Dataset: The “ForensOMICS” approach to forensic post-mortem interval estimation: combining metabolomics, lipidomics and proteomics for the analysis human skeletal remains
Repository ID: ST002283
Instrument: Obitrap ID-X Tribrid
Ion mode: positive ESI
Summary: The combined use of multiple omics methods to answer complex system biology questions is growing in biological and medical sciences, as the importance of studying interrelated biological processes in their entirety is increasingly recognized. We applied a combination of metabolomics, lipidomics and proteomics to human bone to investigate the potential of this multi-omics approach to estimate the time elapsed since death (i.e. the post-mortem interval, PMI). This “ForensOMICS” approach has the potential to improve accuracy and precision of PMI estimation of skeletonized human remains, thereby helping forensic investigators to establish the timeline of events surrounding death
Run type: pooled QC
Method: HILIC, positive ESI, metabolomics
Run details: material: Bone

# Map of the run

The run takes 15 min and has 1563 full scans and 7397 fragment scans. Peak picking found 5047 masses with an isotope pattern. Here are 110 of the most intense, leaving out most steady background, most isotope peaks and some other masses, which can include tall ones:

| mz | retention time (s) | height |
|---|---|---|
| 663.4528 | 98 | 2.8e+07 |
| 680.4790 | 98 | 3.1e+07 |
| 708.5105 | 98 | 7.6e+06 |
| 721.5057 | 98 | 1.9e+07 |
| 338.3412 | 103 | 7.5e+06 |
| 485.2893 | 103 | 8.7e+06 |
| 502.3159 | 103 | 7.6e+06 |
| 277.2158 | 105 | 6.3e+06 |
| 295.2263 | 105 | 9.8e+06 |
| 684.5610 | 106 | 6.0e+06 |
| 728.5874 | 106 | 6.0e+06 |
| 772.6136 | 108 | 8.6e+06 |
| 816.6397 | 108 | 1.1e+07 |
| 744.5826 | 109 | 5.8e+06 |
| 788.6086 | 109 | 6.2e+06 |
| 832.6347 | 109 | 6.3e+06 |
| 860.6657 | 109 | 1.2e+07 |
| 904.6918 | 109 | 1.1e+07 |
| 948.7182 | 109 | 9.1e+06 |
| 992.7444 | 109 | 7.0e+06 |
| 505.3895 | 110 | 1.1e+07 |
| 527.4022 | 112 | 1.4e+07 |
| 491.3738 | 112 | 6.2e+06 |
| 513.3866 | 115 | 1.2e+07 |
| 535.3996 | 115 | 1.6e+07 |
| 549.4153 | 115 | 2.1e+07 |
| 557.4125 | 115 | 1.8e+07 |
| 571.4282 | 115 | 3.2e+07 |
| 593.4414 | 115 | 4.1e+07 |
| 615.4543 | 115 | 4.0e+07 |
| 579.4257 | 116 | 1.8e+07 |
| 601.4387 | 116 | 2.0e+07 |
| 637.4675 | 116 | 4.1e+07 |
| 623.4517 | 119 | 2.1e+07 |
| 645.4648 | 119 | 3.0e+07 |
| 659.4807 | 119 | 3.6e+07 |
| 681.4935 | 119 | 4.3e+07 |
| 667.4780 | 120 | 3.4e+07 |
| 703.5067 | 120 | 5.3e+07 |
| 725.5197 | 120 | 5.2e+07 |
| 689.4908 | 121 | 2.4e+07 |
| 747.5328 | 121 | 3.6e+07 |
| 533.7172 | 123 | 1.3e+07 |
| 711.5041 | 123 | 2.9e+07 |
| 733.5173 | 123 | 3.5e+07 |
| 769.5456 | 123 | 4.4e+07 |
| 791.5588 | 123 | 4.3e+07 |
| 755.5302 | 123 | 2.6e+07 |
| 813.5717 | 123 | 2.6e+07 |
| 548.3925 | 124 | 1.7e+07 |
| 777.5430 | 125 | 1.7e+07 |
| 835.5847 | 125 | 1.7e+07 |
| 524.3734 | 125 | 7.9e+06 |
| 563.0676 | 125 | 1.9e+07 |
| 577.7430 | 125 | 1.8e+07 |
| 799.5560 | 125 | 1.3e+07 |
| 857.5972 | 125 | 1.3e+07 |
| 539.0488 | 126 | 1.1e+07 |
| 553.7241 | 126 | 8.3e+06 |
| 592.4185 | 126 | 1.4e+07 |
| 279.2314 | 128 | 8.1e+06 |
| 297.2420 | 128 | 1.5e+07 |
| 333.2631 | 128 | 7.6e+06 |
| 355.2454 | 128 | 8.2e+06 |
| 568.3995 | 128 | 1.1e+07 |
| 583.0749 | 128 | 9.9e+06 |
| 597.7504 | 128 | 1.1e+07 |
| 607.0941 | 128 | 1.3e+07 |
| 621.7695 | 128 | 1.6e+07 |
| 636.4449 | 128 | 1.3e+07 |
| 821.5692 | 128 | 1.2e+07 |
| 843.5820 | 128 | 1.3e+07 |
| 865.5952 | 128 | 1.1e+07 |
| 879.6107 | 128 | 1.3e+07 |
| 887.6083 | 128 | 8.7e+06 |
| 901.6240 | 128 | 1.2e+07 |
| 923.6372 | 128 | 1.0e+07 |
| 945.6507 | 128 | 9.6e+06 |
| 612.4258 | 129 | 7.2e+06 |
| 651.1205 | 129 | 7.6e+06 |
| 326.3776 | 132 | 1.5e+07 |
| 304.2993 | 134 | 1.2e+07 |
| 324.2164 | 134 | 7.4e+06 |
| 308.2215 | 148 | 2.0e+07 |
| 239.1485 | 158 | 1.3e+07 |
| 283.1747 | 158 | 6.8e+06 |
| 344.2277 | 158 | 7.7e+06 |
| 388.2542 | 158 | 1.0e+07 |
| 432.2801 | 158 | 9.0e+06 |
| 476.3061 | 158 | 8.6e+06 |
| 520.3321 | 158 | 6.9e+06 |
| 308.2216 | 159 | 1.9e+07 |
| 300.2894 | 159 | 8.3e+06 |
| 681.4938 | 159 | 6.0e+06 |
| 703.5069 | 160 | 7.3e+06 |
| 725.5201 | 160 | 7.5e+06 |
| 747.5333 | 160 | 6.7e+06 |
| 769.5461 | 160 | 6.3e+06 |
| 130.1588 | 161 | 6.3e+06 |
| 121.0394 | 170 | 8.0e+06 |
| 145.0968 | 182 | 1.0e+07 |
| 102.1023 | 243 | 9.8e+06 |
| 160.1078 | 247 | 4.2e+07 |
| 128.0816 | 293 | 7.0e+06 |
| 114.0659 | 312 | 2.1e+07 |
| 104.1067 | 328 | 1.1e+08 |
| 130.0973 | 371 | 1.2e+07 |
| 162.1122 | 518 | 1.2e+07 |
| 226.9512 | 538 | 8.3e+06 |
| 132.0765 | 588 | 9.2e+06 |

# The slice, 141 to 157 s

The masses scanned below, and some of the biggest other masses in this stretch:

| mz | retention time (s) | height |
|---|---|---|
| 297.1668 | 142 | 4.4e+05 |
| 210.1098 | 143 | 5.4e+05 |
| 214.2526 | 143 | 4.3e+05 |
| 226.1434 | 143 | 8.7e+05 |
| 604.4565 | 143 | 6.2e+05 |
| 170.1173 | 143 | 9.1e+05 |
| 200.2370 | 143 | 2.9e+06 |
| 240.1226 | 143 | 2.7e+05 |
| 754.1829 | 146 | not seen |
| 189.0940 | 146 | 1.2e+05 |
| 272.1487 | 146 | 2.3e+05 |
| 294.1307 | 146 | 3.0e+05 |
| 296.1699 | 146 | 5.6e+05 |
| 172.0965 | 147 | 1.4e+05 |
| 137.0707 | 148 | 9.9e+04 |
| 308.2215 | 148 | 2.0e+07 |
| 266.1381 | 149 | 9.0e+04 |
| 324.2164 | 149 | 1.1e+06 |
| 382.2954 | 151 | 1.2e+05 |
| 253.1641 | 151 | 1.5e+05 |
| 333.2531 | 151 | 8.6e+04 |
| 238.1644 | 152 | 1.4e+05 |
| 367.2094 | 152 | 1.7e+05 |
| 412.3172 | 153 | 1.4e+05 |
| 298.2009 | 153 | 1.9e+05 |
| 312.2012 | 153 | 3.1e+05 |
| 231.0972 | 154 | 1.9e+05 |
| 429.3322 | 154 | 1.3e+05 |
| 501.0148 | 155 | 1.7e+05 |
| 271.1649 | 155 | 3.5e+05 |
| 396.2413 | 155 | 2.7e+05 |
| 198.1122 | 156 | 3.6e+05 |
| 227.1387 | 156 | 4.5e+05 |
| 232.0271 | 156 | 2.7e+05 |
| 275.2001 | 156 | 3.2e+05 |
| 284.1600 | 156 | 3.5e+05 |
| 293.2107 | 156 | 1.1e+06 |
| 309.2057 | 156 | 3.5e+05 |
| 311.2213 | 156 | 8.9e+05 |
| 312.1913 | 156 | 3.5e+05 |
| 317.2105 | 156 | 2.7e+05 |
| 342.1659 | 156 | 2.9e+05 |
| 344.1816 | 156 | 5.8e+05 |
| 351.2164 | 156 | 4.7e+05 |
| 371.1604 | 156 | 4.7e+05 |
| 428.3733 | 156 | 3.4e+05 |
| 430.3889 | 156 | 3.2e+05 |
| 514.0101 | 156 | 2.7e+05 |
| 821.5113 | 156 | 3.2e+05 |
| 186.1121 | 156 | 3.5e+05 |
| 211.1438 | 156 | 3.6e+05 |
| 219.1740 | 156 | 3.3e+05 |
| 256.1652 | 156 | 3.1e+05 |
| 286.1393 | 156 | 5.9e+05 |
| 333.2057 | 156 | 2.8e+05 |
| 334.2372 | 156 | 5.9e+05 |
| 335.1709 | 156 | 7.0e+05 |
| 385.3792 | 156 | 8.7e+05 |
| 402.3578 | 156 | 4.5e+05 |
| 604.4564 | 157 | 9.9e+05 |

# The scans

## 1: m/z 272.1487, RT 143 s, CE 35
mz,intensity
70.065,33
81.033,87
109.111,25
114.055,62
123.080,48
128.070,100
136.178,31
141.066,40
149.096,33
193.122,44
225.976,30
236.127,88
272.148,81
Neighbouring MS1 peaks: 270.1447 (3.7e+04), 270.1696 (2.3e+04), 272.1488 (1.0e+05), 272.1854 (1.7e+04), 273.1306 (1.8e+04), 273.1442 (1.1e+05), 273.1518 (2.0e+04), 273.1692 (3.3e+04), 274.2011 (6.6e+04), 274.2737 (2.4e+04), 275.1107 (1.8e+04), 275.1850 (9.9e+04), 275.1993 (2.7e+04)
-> Likely formula C13H21NO5 ([M+H]+, ion C13H22NO5+). A better scan would help confirm this.
Peak formulas, by exact mass:
272.148 = C13H22NO5+ precursor
236.127 = C13H18NO3+ loss of 2 H2O
193.122 = C12H17O2+ loss of CH5NO3
149.096 = C10H13O+
128.070 = C6H10NO2+
123.080 = C8H11O+
114.055 = C5H8NO2+
81.033 = C5H5O+
70.065 = C4H8N+

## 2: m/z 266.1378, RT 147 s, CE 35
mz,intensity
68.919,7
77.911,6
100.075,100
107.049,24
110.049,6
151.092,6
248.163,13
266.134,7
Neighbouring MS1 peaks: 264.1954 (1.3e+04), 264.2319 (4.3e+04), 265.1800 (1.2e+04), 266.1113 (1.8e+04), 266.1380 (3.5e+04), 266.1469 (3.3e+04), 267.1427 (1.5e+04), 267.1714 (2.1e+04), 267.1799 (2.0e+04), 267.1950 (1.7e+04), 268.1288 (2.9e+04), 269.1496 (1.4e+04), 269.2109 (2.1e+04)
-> No confident match or formula. The spectrum may be mixed.

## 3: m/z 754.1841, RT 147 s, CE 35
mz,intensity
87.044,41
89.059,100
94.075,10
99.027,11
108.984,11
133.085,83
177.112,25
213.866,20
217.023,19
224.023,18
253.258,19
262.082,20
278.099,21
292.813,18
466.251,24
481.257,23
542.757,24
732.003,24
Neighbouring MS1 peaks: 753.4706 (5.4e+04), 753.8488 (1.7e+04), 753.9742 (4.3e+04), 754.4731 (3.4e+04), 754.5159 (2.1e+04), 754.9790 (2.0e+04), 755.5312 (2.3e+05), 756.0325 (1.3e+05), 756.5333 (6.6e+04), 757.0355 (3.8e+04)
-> No confident match or formula.

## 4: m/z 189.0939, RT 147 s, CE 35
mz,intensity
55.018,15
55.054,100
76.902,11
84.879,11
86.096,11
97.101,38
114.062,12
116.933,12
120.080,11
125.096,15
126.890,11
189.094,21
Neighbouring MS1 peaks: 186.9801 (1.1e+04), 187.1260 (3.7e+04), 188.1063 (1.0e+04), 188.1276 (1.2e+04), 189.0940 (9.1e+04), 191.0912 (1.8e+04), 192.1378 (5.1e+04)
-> Mass differences fit C2H5NO2 to 114.062.

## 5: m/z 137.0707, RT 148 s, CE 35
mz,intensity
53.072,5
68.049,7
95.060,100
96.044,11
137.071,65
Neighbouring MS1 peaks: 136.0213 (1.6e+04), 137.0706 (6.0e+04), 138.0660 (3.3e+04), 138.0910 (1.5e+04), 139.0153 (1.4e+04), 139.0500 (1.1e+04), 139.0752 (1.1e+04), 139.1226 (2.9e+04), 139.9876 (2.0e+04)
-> Ion formula C7H9N2O+; adduct and structure open.
Peak formulas, by exact mass:
137.071 = C7H9N2O+ precursor
96.044 = C5H6NO+ loss of C2H3N
95.060 = C5H7N2+ loss of C2H2O
68.049 = C4H6N+ loss of C3H3NO

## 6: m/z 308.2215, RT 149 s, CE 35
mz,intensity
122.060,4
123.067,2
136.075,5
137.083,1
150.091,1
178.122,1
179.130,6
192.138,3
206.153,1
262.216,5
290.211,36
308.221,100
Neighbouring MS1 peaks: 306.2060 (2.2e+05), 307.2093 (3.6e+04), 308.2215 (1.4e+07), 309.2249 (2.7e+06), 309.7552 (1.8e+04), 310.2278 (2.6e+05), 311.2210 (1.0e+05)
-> Likely formula C18H29NO3 ([M+H]+, ion C18H30NO3+). Likely class: Pyridines and derivatives.
Peak formulas, by exact mass:
308.221 = C18H30NO3+ precursor
290.211 = C18H28NO2+ loss of H2O
262.216 = C17H28NO+ loss of CH2O2
192.138 = C12H18NO+
179.130 = C11H17NO+•
136.075 = C8H10NO+
122.060 = C7H8NO+

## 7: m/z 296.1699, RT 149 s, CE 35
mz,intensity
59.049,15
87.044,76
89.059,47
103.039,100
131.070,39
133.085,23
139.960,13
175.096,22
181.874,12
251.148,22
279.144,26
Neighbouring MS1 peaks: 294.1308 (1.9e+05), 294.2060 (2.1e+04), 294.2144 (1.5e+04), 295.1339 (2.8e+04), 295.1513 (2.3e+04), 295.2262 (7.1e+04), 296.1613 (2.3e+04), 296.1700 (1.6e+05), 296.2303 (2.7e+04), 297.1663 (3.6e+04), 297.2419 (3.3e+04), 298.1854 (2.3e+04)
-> Tentatively 1,4,7,10,13,16-hexaoxacyclooctadecan-2-one, O=C1COCCOCCOCCOCCOCCO1 (C12H22O7, [M+NH4]+).
Structure candidates for C12H22O7 [M+NH4]+, most likely first:
1,4,7,10,13,16-hexaoxacyclooctadecan-2-one, O=C1COCCOCCOCCOCCOCCO1 (63%)
none of these (37%)
Peak formulas, by exact mass:
279.144 = C12H23O7+ loss of NH3
251.148 = C11H23O6+ loss of CH3NO
175.096 = C8H15O4+
133.085 = C6H13O3+
131.070 = C6H11O3+
103.039 = C4H7O3+
89.059 = C4H9O2+
87.044 = C4H7O2+
59.049 = C3H7O+

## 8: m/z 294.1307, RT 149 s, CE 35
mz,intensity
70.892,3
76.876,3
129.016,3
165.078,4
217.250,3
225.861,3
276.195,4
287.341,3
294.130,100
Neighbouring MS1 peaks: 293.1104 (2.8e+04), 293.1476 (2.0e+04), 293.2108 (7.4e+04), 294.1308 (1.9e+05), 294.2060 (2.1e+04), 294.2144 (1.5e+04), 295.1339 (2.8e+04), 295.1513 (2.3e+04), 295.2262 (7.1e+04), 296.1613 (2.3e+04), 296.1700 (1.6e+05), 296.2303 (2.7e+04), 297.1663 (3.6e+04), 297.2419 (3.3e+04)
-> Elutes with scan 1, and the two masses fit one molecule, C13H21NO5, as [M+H]+ there and [M+Na]+ here. So this ion is probably C13H21NNaO5+.

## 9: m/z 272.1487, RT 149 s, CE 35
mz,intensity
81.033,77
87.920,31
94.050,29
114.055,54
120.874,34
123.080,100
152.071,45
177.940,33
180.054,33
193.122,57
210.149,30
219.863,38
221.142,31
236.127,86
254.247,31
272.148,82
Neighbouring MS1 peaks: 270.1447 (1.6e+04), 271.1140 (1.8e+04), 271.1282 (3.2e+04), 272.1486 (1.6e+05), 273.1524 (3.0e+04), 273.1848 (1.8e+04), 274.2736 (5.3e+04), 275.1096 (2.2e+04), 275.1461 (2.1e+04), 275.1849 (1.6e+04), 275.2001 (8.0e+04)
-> Likely formula C13H21NO5 ([M+H]+, ion C13H22NO5+). A better scan would help confirm this.
Peak formulas, by exact mass:
272.148 = C13H22NO5+ precursor
236.127 = C13H18NO3+ loss of 2 H2O
210.149 = C12H20NO2+ loss of CH2O3
193.122 = C12H17O2+ loss of CH5NO3
152.071 = C8H10NO2+
123.080 = C8H11O+
114.055 = C5H8NO2+
94.050 = C2H8NO3+
81.033 = C5H5O+

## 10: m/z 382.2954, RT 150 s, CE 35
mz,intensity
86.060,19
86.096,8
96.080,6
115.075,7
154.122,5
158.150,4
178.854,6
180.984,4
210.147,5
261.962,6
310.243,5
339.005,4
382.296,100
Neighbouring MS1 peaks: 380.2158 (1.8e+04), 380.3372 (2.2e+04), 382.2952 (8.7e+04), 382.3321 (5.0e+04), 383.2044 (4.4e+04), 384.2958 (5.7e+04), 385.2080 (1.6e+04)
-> Ranked ion formulas (unconfirmed): C22H40NO4+ 0.38.

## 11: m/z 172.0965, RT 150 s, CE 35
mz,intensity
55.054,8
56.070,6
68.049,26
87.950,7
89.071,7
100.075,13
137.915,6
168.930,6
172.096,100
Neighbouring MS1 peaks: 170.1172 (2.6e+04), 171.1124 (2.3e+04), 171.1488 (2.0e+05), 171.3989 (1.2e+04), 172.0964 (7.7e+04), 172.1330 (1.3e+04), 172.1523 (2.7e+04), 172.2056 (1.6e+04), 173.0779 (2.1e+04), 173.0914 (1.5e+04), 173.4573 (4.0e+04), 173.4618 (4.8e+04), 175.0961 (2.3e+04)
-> Likely formula C8H13NO3 ([M+H]+, ion C8H14NO3+). A better scan would help confirm this.
Structure candidates for C8H13NO3 [M+H]+, most likely first:
COC(=O)C1CC2NC1CC2O (6%)
[O-][N+]12COC3CC1CC(O)C2C3 (in silico) (6%)
none of these (88%)
Peak formulas, by exact mass:
172.096 = C8H14NO3+ precursor
100.075 = C5H10NO+ loss of C3H4O2
68.049 = C4H6N+
55.054 = C4H7+

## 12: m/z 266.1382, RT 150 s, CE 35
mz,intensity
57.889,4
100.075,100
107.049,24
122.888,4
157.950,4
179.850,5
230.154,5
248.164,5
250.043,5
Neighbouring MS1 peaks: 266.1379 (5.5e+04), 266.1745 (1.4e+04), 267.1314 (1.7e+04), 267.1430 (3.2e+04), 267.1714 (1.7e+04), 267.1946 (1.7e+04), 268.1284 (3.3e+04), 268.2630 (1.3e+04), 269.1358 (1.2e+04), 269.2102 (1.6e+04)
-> Unassigned.

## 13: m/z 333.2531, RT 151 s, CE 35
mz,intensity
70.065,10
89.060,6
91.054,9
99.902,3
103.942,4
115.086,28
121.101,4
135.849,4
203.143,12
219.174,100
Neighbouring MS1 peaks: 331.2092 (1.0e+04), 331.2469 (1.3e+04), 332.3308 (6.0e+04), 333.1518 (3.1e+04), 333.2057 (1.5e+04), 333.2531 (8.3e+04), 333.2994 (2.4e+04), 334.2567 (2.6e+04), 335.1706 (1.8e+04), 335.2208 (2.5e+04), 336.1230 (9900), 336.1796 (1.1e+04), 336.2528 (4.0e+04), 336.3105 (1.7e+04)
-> Likely formula C20H32N2O2 ([M+H]+, ion C20H33N2O2+). Likely class: Carboxylic acids and derivatives.
Peak formulas, by exact mass:
219.174 = C15H23O+
203.143 = C14H19O+
115.086 = C5H11N2O+
91.054 = C7H7+
70.065 = C4H8N+

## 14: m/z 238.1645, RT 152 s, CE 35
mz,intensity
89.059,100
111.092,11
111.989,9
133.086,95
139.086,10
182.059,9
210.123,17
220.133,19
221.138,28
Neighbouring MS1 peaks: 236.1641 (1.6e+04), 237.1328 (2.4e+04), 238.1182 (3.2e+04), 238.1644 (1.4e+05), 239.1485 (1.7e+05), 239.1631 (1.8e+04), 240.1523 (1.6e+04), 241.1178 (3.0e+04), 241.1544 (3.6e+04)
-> Likely formula C10H20O5 ([M+NH4]+, ion C10H24NO5+). Likely class: Organooxygen compounds.
Structure candidates, most likely first:
15-Crown-5, C1COCCOCCOCCOCCO1 as [M+NH4]+ (46%)
1,2,5,8,11-pentaoxacyclopentadecane, C1CCOOCCOCCOCCOC1 as [M+NH4]+ (11%)
2-[2-[2-[2-(2-aminoethoxy)ethoxy]ethoxy]ethoxy]ethanol, NCCOCCOCCOCCOCCO as [M+H]+ (7%)
1,2,5,8,13-pentaoxacyclopentadecane, C1CCOCCOOCCOCCOC1 as [M+NH4]+ (4%)
C1COCCOCCOCCOCOC1 as [M+NH4]+ (in silico) (3%)
none of these (29%)
Peak formulas, by exact mass:
221.138 = C10H21O5+ loss of NH3
133.086 = C6H13O3+
89.059 = C4H9O2+

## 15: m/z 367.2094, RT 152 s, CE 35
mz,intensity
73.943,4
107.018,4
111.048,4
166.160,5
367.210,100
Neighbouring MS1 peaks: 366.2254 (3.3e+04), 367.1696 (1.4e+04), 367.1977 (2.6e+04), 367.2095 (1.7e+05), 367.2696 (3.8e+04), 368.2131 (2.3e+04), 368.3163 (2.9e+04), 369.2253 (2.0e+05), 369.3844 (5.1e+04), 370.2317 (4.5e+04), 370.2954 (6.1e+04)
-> Best ion formula, uncertain: C18H32NaO6+. Another ion of the same compound would help confirm this.

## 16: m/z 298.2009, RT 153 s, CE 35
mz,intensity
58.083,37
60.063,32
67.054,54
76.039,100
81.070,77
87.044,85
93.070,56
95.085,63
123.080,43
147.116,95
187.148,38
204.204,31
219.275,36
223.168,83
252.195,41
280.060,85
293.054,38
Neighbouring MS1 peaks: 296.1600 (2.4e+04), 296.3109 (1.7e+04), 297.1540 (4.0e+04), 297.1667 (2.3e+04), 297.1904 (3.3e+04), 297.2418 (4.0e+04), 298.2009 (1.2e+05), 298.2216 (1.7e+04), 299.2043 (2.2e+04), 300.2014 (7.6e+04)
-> Ion formula C16H28NO4+; adduct and structure open.
Structure candidates for C16H27NO4 [M+H]+, most likely first:
O=C(O)C1CCC(CNCC2CCC(C(=O)O)CC2)CC1 (13%)
none of these (87%)
Peak formulas, by exact mass:
252.195 = C15H26NO2+ loss of CH2O2
223.168 = C14H23O2+ loss of C2H5NO2
187.148 = C14H19+
147.116 = C11H15+
123.080 = C8H11O+
95.085 = C7H11+
93.070 = C7H9+
87.044 = C4H7O2+
81.070 = C6H9+
76.039 = C2H6NO2+
67.054 = C5H7+

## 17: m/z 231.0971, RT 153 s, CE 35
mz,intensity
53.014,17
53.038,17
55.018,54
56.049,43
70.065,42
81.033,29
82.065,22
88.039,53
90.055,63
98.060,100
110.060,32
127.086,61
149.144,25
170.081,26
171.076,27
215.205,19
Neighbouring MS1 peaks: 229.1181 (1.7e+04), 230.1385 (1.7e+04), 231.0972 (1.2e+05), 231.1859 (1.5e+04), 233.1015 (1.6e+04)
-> Ion formula C9H15N2O5+; adduct and structure open. Likely class: Carboxylic acids and derivatives.
Peak formulas, by exact mass:
171.076 = C7H11N2O3+ loss of C2H4O2
170.081 = C8H12NO3+ loss of CH3NO2
127.086 = C6H11N2O+
110.060 = C6H8NO+
98.060 = C5H8NO+
90.055 = C3H8NO2+
88.039 = C3H6NO2+
82.065 = C5H8N+
81.033 = C5H5O+
70.065 = C4H8N+
56.049 = C3H6N+
55.018 = C3H3O+
53.038 = C4H5+
53.014 = C2HN2+

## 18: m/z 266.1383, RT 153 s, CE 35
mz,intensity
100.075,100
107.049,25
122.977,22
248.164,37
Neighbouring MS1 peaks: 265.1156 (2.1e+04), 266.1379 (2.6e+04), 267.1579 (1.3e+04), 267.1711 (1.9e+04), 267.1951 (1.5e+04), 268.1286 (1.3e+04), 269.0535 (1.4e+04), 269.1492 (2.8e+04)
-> Best ion formula, uncertain: C14H20NO4+.
Peak formulas, by exact mass:
107.049 = C7H7O+
100.075 = C5H10NO+

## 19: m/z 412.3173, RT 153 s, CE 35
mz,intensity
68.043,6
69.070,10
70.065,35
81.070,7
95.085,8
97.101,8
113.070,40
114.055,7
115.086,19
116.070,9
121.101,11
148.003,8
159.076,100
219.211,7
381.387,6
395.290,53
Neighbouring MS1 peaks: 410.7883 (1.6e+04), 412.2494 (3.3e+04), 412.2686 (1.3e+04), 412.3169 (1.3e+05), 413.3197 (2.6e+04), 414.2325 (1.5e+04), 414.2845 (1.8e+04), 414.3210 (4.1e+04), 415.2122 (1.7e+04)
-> A weak lead: FA 16:1 amide of citrulline, C22H41N3O4, [M+H]+.
Peak formulas, by exact mass:
395.290 = C22H39N2O4+ loss of NH3
219.211 = C16H27+
159.076 = C6H11N2O3+
121.101 = C9H13+
116.070 = C5H10NO2+
115.086 = C5H11N2O+
114.055 = C5H8NO2+
113.070 = C5H9N2O+
97.101 = C7H13+
95.085 = C7H11+
81.070 = C6H9+
70.065 = C4H8N+
69.070 = C5H9+

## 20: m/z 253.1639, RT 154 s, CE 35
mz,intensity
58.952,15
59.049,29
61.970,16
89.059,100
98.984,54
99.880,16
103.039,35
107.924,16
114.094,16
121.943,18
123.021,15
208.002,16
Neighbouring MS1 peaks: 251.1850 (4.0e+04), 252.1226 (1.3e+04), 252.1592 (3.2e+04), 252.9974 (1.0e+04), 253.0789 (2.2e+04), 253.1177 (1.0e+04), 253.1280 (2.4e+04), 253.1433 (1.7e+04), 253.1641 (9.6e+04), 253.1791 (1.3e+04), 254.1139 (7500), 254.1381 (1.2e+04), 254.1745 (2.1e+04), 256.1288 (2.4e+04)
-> Best ion formula, uncertain: C11H25O6+. The spectrum may be mixed.

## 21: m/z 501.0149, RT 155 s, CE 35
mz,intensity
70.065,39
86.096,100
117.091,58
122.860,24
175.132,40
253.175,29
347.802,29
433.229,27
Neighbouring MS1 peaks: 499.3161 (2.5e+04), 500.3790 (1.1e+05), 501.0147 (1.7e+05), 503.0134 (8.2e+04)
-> No confident match or formula.

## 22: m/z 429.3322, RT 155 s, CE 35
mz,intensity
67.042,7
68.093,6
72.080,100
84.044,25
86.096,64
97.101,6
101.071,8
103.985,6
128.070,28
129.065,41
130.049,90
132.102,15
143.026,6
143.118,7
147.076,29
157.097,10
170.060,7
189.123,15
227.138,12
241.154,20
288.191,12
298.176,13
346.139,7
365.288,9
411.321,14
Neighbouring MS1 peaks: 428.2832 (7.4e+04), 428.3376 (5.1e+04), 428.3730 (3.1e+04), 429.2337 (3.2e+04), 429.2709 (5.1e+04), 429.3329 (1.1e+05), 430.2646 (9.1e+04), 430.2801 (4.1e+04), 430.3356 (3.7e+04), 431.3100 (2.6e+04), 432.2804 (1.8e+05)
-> Likely formula C23H44N2O5 ([M+H]+, ion C23H45N2O5+). Likely class: Carboxylic acids and derivatives. A better scan would help confirm this.
Peak formulas, by exact mass:
411.321 = C23H43N2O4+ loss of H2O
298.176 = C16H26O5+•
241.154 = C12H21N2O3+
227.138 = C11H19N2O3+
189.123 = C8H17N2O3+
170.060 = C11H8NO+
157.097 = C7H13N2O2+
147.076 = C5H11N2O3+
143.118 = C7H15N2O+
132.102 = C6H14NO2+
130.049 = C5H8NO3+
129.065 = C5H9N2O2+
128.070 = C6H10NO2+
101.071 = C4H9N2O+
97.101 = C7H13+
86.096 = C5H12N+
84.044 = C4H6NO+
72.080 = C4H10N+

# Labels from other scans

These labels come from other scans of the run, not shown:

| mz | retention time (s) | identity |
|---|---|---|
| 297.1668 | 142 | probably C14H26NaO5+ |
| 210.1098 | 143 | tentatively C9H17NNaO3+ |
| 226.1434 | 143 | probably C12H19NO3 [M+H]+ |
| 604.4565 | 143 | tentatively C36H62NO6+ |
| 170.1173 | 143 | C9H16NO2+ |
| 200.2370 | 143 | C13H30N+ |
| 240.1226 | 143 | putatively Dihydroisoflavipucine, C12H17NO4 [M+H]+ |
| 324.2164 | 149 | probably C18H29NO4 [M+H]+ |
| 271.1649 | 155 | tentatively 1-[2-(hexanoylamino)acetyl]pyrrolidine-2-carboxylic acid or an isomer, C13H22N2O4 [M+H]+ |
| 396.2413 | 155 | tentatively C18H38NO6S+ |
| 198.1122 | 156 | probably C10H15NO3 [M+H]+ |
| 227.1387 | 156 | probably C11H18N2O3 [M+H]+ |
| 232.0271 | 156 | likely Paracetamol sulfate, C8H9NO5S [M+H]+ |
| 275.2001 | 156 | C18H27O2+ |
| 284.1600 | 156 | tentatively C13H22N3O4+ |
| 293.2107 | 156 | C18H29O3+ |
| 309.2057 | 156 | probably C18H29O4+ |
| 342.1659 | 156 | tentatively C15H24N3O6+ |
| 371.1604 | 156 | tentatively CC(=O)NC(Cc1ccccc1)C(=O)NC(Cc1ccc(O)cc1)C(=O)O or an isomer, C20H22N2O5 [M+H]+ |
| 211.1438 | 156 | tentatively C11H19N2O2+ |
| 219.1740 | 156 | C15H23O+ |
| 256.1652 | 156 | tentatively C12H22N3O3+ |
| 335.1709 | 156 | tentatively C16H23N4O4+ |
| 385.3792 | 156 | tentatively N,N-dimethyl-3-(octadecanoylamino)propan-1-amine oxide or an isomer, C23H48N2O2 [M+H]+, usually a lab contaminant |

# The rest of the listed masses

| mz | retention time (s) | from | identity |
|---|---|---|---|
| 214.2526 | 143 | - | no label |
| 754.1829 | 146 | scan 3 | no label |
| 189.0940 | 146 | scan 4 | no label |
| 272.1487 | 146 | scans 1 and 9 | probably C13H21NO5 [M+H]+ |
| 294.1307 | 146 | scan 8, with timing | probably [M+Na]+ of the molecule that gives 272.1487 (C13H21NO5) |
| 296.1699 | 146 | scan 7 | tentatively 1,4,7,10,13,16-hexaoxacyclooctadecan-2-one, C12H22O7 [M+NH4]+, usually a lab contaminant |
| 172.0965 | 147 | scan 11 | probably C8H13NO3 [M+H]+ |
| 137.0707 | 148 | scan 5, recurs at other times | C7H9N2O+ (perhaps background, or a peak's tail) |
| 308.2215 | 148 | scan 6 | probably C18H29NO3 [M+H]+ |
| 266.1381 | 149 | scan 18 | tentatively C14H20NO4+ |
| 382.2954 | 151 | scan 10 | no label |
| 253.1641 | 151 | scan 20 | tentatively C11H25O6+ (the spectrum may be mixed) |
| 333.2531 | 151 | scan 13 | probably C20H32N2O2 [M+H]+ |
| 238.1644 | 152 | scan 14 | probably C10H20O5 [M+NH4]+ |
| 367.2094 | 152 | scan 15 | tentatively C18H32NaO6+ |
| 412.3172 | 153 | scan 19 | tentatively FA 16:1 amide of citrulline, C22H41N3O4 [M+H]+ |
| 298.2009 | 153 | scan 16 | C16H28NO4+ |
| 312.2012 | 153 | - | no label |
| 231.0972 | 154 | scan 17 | C9H15N2O5+ |
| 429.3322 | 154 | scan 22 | probably C23H44N2O5 [M+H]+ |
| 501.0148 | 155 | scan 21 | no label |
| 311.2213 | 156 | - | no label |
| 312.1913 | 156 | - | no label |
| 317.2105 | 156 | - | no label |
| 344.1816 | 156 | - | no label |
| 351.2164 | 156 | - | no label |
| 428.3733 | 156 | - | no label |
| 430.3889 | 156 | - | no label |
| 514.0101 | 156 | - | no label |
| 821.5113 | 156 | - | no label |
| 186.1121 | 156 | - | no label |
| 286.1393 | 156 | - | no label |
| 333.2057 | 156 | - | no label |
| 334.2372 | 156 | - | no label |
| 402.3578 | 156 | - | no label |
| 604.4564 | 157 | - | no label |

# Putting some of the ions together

- At 146 s, 2 masses probably come from one molecule, C13H21NO5: 272.1487 [M+H]+ and 294.1307 [M+Na]+.